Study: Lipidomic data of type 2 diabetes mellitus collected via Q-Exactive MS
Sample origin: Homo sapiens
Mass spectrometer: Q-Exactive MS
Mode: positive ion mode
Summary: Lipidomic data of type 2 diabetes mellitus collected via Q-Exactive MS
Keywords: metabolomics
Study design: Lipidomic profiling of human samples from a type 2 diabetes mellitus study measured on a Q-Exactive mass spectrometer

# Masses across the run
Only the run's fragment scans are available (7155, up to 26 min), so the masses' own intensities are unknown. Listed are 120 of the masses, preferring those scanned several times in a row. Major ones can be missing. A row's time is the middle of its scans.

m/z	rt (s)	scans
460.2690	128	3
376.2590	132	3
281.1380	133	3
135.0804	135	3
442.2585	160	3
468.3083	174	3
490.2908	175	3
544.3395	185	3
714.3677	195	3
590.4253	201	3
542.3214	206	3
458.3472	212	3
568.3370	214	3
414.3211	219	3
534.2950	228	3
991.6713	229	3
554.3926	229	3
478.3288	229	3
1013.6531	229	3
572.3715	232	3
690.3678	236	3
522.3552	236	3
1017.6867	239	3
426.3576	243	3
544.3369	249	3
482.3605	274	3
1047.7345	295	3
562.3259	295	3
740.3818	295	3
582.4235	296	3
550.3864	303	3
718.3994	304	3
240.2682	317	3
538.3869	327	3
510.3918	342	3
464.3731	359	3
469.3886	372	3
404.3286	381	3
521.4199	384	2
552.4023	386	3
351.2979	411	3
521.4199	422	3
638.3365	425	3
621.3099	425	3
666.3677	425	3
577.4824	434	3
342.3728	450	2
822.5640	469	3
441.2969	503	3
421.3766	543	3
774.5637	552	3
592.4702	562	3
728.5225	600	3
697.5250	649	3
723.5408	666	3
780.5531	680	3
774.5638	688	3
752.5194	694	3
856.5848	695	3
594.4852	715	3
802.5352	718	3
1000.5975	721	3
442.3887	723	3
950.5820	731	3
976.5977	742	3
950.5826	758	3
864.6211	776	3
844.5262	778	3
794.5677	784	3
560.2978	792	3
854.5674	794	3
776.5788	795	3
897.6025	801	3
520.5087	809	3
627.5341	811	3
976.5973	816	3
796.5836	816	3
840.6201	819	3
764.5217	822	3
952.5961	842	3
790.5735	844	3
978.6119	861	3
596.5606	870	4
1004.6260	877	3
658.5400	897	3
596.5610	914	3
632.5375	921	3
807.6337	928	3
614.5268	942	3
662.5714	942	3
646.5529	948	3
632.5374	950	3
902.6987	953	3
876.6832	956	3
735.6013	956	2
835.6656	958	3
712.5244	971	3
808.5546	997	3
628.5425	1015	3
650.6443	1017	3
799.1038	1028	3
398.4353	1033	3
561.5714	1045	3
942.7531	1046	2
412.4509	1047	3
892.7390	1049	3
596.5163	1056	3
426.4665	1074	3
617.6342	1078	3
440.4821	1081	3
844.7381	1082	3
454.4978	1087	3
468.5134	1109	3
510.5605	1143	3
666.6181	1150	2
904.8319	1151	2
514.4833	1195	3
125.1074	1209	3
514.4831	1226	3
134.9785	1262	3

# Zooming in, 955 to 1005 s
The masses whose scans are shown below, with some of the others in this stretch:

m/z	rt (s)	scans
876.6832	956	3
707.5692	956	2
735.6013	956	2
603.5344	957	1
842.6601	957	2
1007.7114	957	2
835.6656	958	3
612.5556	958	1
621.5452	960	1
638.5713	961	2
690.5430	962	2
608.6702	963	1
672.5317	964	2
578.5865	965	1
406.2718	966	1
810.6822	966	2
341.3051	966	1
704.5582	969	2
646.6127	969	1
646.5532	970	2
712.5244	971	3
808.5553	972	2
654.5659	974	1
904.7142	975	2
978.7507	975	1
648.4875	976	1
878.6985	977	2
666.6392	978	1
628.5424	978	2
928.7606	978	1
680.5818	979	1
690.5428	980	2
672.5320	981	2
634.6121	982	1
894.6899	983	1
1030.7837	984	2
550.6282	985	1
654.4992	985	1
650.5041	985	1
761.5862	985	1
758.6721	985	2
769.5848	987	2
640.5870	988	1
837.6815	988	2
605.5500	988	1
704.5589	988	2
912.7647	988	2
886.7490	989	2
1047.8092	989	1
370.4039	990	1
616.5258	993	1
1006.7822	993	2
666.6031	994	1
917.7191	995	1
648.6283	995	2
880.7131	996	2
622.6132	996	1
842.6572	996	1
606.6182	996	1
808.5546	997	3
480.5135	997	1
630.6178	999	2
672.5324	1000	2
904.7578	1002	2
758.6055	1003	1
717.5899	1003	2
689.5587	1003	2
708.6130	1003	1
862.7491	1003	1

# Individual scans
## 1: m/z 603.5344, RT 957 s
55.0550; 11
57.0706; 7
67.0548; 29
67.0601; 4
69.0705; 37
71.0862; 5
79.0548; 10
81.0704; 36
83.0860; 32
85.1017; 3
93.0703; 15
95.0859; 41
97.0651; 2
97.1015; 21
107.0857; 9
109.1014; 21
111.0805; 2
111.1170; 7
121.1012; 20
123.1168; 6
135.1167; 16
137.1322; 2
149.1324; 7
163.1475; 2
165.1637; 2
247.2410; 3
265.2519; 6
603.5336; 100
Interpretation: Ion formula C39H71O4+; adduct and structure open. Confidence 1.00. Likely class: Glycerolipids.
Annotated peaks:
- 55.0550 C4H7+
- 57.0706 C4H9+
- 67.0548 C5H7+
- 69.0705 C5H9+
- 71.0862 C5H11+
- 79.0548 C6H7+
- 81.0704 C6H9+
- 83.0860 C6H11+
- 85.1017 C6H13+
- 93.0703 C7H9+
- 95.0859 C7H11+
- 97.0651 C6H9O+
- 97.1015 C7H13+
- 107.0857 C8H11+
- 109.1014 C8H13+
- 111.0805 C7H11O+
- 111.1170 C8H15+
- 121.1012 C9H13+
- 123.1168 C9H15+
- 135.1167 C10H15+
- 137.1322 C10H17+
- 149.1324 C11H17+
- 165.1637 C12H21+
- 603.5336 precursor

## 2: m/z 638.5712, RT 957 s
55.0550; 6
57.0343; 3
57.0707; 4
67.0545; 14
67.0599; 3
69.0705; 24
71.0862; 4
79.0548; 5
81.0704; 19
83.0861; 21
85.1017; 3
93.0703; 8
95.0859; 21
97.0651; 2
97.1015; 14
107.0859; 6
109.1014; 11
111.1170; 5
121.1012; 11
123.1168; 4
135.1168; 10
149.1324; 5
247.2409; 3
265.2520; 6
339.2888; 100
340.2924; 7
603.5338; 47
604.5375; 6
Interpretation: Fragments are those of a diacylglycerol. Mass fits DG 18:1_18:1, C39H72O5, as [M+NH4]+. Chain lengths come from the fragments; sn-positions and double-bond positions are open.
Annotated peaks:
- 55.0550 C4H7+
- 57.0707 C4H9+
- 67.0545 C5H7+
- 69.0705 C5H9+
- 71.0862 C5H11+
- 79.0548 C6H7+
- 81.0704 C6H9+
- 83.0861 C6H11+
- 93.0703 C7H9+
- 95.0859 C7H11+
- 97.1015 C7H13+
- 107.0859 C8H11+
- 109.1014 C8H13+
- 111.1170 C8H15+
- 121.1012 C9H13+
- 135.1168 C10H15+
- 149.1324 C11H17+

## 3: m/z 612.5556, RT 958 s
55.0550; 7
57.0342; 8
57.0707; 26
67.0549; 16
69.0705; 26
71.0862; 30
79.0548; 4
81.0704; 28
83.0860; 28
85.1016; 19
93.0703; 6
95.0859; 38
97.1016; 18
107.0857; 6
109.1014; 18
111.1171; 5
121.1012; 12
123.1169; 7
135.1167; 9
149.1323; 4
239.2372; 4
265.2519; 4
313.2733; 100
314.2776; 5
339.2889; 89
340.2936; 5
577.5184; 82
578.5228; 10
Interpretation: The fragments point to diacylglycerol: DG 16:0_18:1, C37H70O5, [M+NH4]+.
Annotated peaks:
- 55.0550 C4H7+
- 57.0342 C3H5O+
- 57.0707 C4H9+
- 67.0549 C5H7+
- 69.0705 C5H9+
- 71.0862 C5H11+
- 79.0548 C6H7+
- 81.0704 C6H9+
- 83.0860 C6H11+
- 85.1016 C6H13+
- 93.0703 C7H9+
- 95.0859 C7H11+
- 97.1016 C7H13+
- 107.0857 C8H11+
- 109.1014 C8H13+
- 111.1171 C8H15+
- 121.1012 C9H13+
- 123.1169 C9H15+
- 135.1167 C10H15+

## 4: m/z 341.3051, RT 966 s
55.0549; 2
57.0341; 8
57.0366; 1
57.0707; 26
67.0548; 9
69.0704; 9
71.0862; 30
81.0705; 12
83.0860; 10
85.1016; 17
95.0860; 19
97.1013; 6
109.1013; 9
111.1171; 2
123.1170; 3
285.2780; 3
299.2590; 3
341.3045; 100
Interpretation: Ion formula C21H41O3+; adduct and structure open. Confidence 1.00. Likely class: Glycerolipids.
Annotated peaks:
- 55.0549 C4H7+
- 57.0341 C3H5O+
- 57.0707 C4H9+
- 67.0548 C5H7+
- 69.0704 C5H9+
- 71.0862 C5H11+
- 81.0705 C6H9+
- 83.0860 C6H11+
- 85.1016 C6H13+
- 95.0860 C7H11+
- 97.1013 C7H13+
- 109.1013 C8H13+
- 111.1171 C8H15+
- 123.1170 C9H15+
- 299.2590 C18H35O3+ loss of C3H6
- 341.3045 precursor

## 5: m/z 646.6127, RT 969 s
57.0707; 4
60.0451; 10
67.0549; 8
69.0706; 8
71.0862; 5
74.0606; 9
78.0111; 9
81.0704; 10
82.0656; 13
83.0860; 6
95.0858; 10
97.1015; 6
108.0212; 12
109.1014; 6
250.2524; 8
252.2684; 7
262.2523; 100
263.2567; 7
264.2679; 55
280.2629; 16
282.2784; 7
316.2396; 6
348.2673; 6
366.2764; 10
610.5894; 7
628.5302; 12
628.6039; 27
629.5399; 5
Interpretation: Cer 42:3;O2, C42H79NO3, [M+H]+; ceramide by its class-specific fragments.
Annotated peaks:
- 57.0707 C4H9+
- 60.0451 C2H6NO+
- 67.0549 C5H7+
- 69.0706 C5H9+
- 71.0862 C5H11+
- 74.0606 C3H8NO+
- 81.0704 C6H9+
- 82.0656 C5H8N+
- 83.0860 C6H11+
- 95.0858 C7H11+
- 97.1015 C7H13+
- 108.0212 C6H4O2+•
- 109.1014 C8H13+
- 252.2684 C17H34N+
- 628.6039 C42H78NO2+ loss of H2O

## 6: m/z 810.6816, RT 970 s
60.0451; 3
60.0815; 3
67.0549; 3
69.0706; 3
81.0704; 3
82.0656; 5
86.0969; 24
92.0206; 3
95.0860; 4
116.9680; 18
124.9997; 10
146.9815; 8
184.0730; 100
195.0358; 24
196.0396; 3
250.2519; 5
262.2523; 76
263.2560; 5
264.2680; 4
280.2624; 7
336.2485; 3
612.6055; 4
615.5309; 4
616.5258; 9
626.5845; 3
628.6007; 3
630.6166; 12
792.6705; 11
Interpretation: Fragments with one fitting formula: 86.0969 C5H12N+, 82.0656 C5H8N+. No confident formula. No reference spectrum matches.

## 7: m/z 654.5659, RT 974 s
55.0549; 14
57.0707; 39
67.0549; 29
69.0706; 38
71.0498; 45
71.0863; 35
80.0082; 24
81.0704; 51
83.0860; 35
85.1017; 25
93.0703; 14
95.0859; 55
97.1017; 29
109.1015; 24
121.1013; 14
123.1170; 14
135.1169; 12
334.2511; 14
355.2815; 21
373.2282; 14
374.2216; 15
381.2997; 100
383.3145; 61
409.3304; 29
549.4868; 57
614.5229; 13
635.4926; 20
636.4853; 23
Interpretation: Ion formula C39H76NO6+; adduct and structure open. Confidence 0.98.
Annotated peaks:
- 55.0549 C4H7+
- 57.0707 C4H9+
- 67.0549 C5H7+
- 69.0706 C5H9+
- 71.0498 C4H7O+
- 71.0863 C5H11+
- 81.0704 C6H9+
- 83.0860 C6H11+
- 85.1017 C6H13+
- 93.0703 C7H9+
- 95.0859 C7H11+
- 97.1017 C7H13+
- 109.1015 C8H13+
- 121.1013 C9H13+
- 123.1170 C9H15+
- 135.1169 C10H15+
- 334.2511 C21H34O3+•

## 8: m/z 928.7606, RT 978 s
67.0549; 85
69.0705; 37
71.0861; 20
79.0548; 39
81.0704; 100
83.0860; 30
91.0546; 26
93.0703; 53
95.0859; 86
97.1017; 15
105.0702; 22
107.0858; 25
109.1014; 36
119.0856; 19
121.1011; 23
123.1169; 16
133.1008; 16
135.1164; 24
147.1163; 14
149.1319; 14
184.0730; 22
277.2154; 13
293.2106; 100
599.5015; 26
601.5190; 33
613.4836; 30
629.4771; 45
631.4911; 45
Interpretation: Ion formula probably C57H102NO8+. Confidence 0.88.
Annotated peaks:
- 67.0549 C5H7+
- 69.0705 C5H9+
- 71.0861 C5H11+
- 79.0548 C6H7+
- 81.0704 C6H9+
- 83.0860 C6H11+
- 91.0546 C7H7+
- 93.0703 C7H9+
- 95.0859 C7H11+
- 97.1017 C7H13+
- 105.0702 C8H9+
- 107.0858 C8H11+
- 109.1014 C8H13+
- 119.0856 C9H11+
- 121.1011 C9H13+
- 123.1169 C9H15+
- 133.1008 C10H13+
- 135.1164 C10H15+
- 147.1163 C11H15+
- 149.1319 C11H17+
- 601.5190 C39H69O4+
- 613.4836 C39H65O5+

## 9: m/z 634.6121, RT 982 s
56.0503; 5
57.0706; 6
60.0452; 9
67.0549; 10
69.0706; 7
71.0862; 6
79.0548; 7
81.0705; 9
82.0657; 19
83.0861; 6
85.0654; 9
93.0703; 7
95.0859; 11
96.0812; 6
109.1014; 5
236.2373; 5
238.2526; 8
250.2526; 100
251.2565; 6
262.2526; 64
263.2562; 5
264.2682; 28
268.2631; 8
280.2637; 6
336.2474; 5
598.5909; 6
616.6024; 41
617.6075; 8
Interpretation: Likely formula C41H79NO3 ([M+H]+, ion C41H80NO3+). Confidence 0.97. Likely class: Sphingolipids.
Annotated peaks:
- 56.0503 C3H6N+
- 57.0706 C4H9+
- 60.0452 C2H6NO+
- 67.0549 C5H7+
- 69.0706 C5H9+
- 71.0862 C5H11+
- 79.0548 C6H7+
- 81.0705 C6H9+
- 82.0657 C5H8N+
- 83.0861 C6H11+
- 85.0654 C5H9O+
- 93.0703 C7H9+
- 95.0859 C7H11+
- 96.0812 C6H10N+
- 109.1014 C8H13+
- 236.2373 C16H30N+
- 238.2526 C16H32N+
- 250.2526 C17H32N+
- 280.2637 C18H34NO+
- 616.6024 C41H78NO2+ loss of H2O

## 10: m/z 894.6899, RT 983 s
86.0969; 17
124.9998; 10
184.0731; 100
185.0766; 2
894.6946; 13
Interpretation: Likely formula C52H96NO8P ([M+H]+, ion C52H97NO8P+). Confidence 0.99. Likely class: Glycerophospholipids.
Annotated peaks:
- 86.0969 C5H12N+
- 124.9998 C2H6O4P+
- 184.0731 C5H15NO4P+
- 894.6946 precursor

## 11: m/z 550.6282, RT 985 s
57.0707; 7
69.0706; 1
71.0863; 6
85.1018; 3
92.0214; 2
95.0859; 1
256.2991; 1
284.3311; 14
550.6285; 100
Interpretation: Ion formula C38H80N+; adduct and structure open. Confidence 0.99. Likely class: Organonitrogen compounds.
Annotated peaks:
- 57.0707 C4H9+
- 71.0863 C5H11+
- 85.1018 C6H13+
- 284.3311 C19H42N+
- 550.6285 precursor

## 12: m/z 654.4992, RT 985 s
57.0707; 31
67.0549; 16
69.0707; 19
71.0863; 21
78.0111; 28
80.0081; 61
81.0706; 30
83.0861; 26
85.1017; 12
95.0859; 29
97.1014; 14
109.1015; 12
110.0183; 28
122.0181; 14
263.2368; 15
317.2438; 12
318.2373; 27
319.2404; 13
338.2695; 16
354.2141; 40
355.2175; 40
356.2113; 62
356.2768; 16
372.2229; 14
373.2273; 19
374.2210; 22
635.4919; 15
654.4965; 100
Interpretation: Fragments with one fitting formula: 109.1015 C8H13+, 97.1014 C7H13+, 95.0859 C7H11+, 85.1017 C6H13+, 83.0861 C6H11+, 81.0706 C6H9+, 67.0549 C5H7+. No confident formula. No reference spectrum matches.

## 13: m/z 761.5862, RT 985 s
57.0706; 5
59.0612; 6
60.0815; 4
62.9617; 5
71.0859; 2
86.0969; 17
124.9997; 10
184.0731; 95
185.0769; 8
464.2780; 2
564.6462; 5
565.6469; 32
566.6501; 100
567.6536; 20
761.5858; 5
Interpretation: Ion formula probably C42H83NO8P+. What was isolated is the M+1 isotope of that ion.

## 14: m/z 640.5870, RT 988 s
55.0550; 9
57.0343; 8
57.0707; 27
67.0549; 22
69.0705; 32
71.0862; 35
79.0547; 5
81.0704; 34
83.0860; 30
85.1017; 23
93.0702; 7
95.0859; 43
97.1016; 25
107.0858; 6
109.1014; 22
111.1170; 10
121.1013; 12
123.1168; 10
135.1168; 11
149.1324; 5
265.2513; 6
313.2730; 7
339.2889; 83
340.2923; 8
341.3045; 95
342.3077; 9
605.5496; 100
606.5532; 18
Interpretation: The fragments point to diacylglycerol: DG 18:0_18:1, C39H74O5, [M+NH4]+. Chain lengths come from the fragments; sn-positions and double-bond positions are open.
Annotated peaks:
- 55.0550 C4H7+
- 57.0343 C3H5O+
- 57.0707 C4H9+
- 67.0549 C5H7+
- 69.0705 C5H9+
- 71.0862 C5H11+
- 79.0547 C6H7+
- 81.0704 C6H9+
- 83.0860 C6H11+
- 85.1017 C6H13+
- 93.0702 C7H9+
- 95.0859 C7H11+
- 97.1016 C7H13+
- 107.0858 C8H11+
- 109.1014 C8H13+
- 111.1170 C8H15+
- 121.1013 C9H13+
- 123.1168 C9H15+
- 135.1168 C10H15+
- 149.1324 C11H17+

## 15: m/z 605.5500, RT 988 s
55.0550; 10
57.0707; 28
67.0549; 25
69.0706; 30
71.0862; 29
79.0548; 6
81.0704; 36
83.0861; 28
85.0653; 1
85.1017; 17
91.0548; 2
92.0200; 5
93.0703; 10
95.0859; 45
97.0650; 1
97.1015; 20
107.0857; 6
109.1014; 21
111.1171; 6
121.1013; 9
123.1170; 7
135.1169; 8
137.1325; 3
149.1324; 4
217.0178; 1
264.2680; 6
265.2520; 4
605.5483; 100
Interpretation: Comes out with scan 14, and the two masses fit one molecule, C39H74O5, as [M+NH4]+ there and [M+H-H2O]+ here. So this ion is probably C39H73O4+.
Annotated peaks:
- 55.0550 C4H7+
- 57.0707 C4H9+
- 67.0549 C5H7+
- 69.0706 C5H9+
- 71.0862 C5H11+
- 79.0548 C6H7+
- 81.0704 C6H9+
- 83.0861 C6H11+
- 85.1017 C6H13+
- 93.0703 C7H9+
- 95.0859 C7H11+
- 97.1015 C7H13+
- 107.0857 C8H11+
- 109.1014 C8H13+
- 111.1171 C8H15+
- 121.1013 C9H13+
- 123.1170 C9H15+
- 135.1169 C10H15+
- 137.1325 C10H17+
- 149.1324 C11H17+
- 605.5483 precursor

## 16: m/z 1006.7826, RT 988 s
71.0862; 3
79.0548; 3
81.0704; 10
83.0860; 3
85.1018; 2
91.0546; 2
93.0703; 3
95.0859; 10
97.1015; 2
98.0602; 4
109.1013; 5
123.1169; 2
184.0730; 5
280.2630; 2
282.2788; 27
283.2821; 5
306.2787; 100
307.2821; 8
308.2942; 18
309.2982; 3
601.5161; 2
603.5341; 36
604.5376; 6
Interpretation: Ion formula probably C59H109NO9P+.

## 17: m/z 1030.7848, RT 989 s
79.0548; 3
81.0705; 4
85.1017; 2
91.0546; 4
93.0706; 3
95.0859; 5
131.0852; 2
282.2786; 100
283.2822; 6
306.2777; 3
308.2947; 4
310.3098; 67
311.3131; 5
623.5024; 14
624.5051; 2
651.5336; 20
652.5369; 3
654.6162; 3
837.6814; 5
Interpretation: Ion formula probably C61H109NO9P+.

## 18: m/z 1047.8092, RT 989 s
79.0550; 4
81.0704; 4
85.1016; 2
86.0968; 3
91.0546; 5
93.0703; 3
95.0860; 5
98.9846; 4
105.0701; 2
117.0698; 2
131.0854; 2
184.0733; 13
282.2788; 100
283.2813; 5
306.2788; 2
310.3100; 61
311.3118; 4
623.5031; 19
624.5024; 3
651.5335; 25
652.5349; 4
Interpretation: Ion formula probably C61H112N2O9P+. This ion alone may not settle the call.

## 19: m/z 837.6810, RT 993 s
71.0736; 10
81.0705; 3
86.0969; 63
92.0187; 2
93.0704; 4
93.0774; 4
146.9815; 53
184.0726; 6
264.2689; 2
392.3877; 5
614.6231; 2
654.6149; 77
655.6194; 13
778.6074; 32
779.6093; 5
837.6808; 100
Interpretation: Ion formula C47H95N2NaO6P+; adduct and structure open. Confidence 0.98. Likely class: Sphingolipids.
Annotated peaks:
- 86.0969 C5H12N+
- 93.0704 C7H9+
- 392.3877 C24H51NNaO+
- 837.6808 precursor

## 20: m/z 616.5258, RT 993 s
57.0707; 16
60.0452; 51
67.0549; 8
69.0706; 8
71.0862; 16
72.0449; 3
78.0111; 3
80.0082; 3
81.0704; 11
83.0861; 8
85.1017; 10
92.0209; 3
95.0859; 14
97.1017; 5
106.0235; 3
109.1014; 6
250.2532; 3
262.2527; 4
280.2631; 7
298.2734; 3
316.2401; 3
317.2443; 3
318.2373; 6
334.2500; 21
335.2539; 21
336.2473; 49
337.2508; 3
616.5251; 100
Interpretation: Fragments with one fitting formula: 109.1014 C8H13+, 97.1017 C7H13+, 95.0859 C7H11+, 85.1017 C6H13+, 83.0861 C6H11+, 81.0704 C6H9+, 71.0862 C5H11+, 69.0706 C5H9+. No confident formula. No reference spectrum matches.

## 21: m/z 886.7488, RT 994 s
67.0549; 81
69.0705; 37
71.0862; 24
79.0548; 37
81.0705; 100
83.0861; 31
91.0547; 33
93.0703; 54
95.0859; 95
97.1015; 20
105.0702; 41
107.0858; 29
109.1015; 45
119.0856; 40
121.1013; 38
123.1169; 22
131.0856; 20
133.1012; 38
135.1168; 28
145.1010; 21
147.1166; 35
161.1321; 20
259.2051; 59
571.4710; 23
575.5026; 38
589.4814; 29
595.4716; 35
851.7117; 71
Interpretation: Ion formula probably C55H100NO7+.
Annotated peaks:
- 67.0549 C5H7+
- 69.0705 C5H9+
- 71.0862 C5H11+
- 79.0548 C6H7+
- 81.0705 C6H9+
- 83.0861 C6H11+
- 91.0547 C7H7+
- 93.0703 C7H9+
- 95.0859 C7H11+
- 97.1015 C7H13+
- 105.0702 C8H9+
- 107.0858 C8H11+
- 109.1015 C8H13+
- 119.0856 C9H11+
- 121.1013 C9H13+
- 123.1169 C9H15+
- 131.0856 C10H11+
- 133.1012 C10H13+
- 135.1168 C10H15+
- 145.1010 C11H13+
- 147.1166 C11H15+
- 161.1321 C12H17+

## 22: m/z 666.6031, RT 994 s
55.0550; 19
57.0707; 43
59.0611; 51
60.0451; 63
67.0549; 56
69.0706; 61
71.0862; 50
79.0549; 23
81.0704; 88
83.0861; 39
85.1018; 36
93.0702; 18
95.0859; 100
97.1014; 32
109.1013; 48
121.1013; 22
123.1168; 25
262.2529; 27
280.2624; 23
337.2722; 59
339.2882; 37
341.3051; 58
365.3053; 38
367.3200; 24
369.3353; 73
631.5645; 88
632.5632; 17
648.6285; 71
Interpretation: Ion formula C41H80NO5+; adduct and structure open. Confidence 0.97.
Annotated peaks:
- 55.0550 C4H7+
- 57.0707 C4H9+
- 67.0549 C5H7+
- 69.0706 C5H9+
- 71.0862 C5H11+
- 79.0549 C6H7+
- 81.0704 C6H9+
- 83.0861 C6H11+
- 85.1018 C6H13+
- 93.0702 C7H9+
- 95.0859 C7H11+
- 97.1014 C7H13+
- 109.1013 C8H13+
- 121.1013 C9H13+
- 123.1168 C9H15+
- 262.2529 C18H32N+
- 341.3051 C21H41O3+
- 365.3053 C23H41O3+
- 632.5632 C40H74NO4+

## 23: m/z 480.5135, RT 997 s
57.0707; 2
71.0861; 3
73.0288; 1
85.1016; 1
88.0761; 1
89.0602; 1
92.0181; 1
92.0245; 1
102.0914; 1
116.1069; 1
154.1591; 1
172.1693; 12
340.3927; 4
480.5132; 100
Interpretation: Likely formula C32H65NO ([M+H]+, ion C32H66NO+). Confidence 0.91.
Candidates for C32H65NO [M+H]+, with the chance of each:
- CCCCCCCCCCCCCCCCCCCCCCN(C)C(=O)CCCCCCCC (in silico): 15%
- other: 85%
Annotated peaks:
- 57.0707 C4H9+
- 71.0861 C5H11+
- 85.1016 C6H13+
- 88.0761 C4H10NO+
- 102.0914 C5H12NO+
- 116.1069 C6H14NO+
- 154.1591 C10H20N+
- 172.1693 C10H22NO+
- 480.5132 precursor

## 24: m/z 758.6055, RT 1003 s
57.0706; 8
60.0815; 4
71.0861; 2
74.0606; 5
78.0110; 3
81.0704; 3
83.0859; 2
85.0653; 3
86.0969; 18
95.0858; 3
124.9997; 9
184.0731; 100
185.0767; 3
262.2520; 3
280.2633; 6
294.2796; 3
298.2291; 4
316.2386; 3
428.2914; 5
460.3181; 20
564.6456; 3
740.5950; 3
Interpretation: Ion formula C43H85NO7P+; adduct and structure open. Confidence 0.92. Likely class: Glycerophospholipids.
Annotated peaks:
- 57.0706 C4H9+
- 74.0606 C3H8NO+
- 86.0969 C5H12N+
- 124.9997 C2H6O4P+
- 184.0731 C5H15NO4P+
- 280.2633 C18H34NO+

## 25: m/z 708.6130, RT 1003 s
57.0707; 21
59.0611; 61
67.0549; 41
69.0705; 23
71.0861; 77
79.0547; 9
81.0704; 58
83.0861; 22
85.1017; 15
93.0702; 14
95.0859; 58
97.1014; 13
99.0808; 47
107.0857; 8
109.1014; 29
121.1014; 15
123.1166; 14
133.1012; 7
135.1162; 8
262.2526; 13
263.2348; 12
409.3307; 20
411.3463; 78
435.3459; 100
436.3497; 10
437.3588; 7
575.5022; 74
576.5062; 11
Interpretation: triacylglycerol; TG 40:2; C43H78O6; [M+NH4]+.
Annotated peaks:
- 57.0707 C4H9+
- 67.0549 C5H7+
- 69.0705 C5H9+
- 71.0861 C5H11+
- 79.0547 C6H7+
- 81.0704 C6H9+
- 83.0861 C6H11+
- 85.1017 C6H13+
- 93.0702 C7H9+
- 95.0859 C7H11+
- 97.1014 C7H13+
- 99.0808 C6H11O+
- 107.0857 C8H11+
- 109.1014 C8H13+
- 121.1014 C9H13+
- 123.1166 C9H15+
- 133.1012 C10H13+
- 262.2526 C18H32N+

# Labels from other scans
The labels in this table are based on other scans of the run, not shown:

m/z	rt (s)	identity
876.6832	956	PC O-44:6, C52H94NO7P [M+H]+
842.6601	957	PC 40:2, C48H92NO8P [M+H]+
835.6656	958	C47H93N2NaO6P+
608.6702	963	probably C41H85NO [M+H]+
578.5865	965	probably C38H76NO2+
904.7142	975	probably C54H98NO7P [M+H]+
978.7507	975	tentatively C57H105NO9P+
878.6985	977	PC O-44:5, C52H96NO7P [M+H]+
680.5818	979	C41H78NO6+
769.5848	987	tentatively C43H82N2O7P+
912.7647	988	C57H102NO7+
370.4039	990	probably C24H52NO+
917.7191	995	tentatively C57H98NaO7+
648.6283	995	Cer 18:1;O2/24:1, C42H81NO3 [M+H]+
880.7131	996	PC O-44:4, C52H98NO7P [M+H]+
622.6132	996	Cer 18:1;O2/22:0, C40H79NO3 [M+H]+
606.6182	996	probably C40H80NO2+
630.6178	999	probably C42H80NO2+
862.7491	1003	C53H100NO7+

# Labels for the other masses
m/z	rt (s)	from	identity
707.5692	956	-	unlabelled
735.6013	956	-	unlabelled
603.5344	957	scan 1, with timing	probably [M+H-H2O]+ of the molecule that gives 638.5713 (DG 18:1_18:1)
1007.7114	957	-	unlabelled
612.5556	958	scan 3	DG 16:0_18:1, C37H70O5 [M+NH4]+
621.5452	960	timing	probably [M+H]+ of the molecule that gives 638.5713 (DG 18:1_18:1)
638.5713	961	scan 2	DG 18:1_18:1, C39H72O5 [M+NH4]+
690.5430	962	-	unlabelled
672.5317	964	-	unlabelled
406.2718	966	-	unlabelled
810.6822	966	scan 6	unlabelled
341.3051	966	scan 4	C21H41O3+
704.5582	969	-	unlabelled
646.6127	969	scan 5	Cer 42:3;O2, C42H79NO3 [M+H]+
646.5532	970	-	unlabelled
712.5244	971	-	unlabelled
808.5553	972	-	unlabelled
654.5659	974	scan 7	C39H76NO6+
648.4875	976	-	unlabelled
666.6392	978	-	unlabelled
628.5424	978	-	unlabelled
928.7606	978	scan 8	tentatively C57H102NO8+
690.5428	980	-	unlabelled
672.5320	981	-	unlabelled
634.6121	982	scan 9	probably C41H79NO3 [M+H]+
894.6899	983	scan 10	probably C52H96NO8P [M+H]+
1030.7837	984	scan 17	tentatively C61H109NO9P+
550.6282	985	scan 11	C38H80N+
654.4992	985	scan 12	unlabelled
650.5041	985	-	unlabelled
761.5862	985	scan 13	perhaps an isotope peak of C42H83NO8P+
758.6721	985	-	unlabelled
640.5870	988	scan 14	DG 18:0_18:1, C39H74O5 [M+NH4]+
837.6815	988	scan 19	C47H95N2NaO6P+
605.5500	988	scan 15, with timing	probably [M+H-H2O]+ of the molecule that gives 640.5870 (DG 18:0_18:1)
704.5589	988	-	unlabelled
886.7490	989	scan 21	tentatively C55H100NO7+
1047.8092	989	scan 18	tentatively C61H112N2O9P+
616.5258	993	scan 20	unlabelled
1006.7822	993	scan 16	tentatively C59H109NO9P+
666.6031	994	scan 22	C41H80NO5+
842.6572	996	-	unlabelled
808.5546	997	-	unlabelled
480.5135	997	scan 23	probably C32H65NO [M+H]+
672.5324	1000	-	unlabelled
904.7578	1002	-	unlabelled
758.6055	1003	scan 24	C43H85NO7P+
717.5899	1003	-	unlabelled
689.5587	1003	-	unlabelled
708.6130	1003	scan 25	TG 40:2, C43H78O6 [M+NH4]+

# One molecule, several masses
- At 961 s, 3 masses probably come from one molecule, DG 18:1_18:1 (C39H72O5): 638.5713 [M+NH4]+, 621.5452 [M+H]+ and 603.5344 [M+H-H2O]+.
- At 988 s, 2 masses probably come from one molecule, DG 18:0_18:1 (C39H74O5): 640.5870 [M+NH4]+ and 605.5500 [M+H-H2O]+.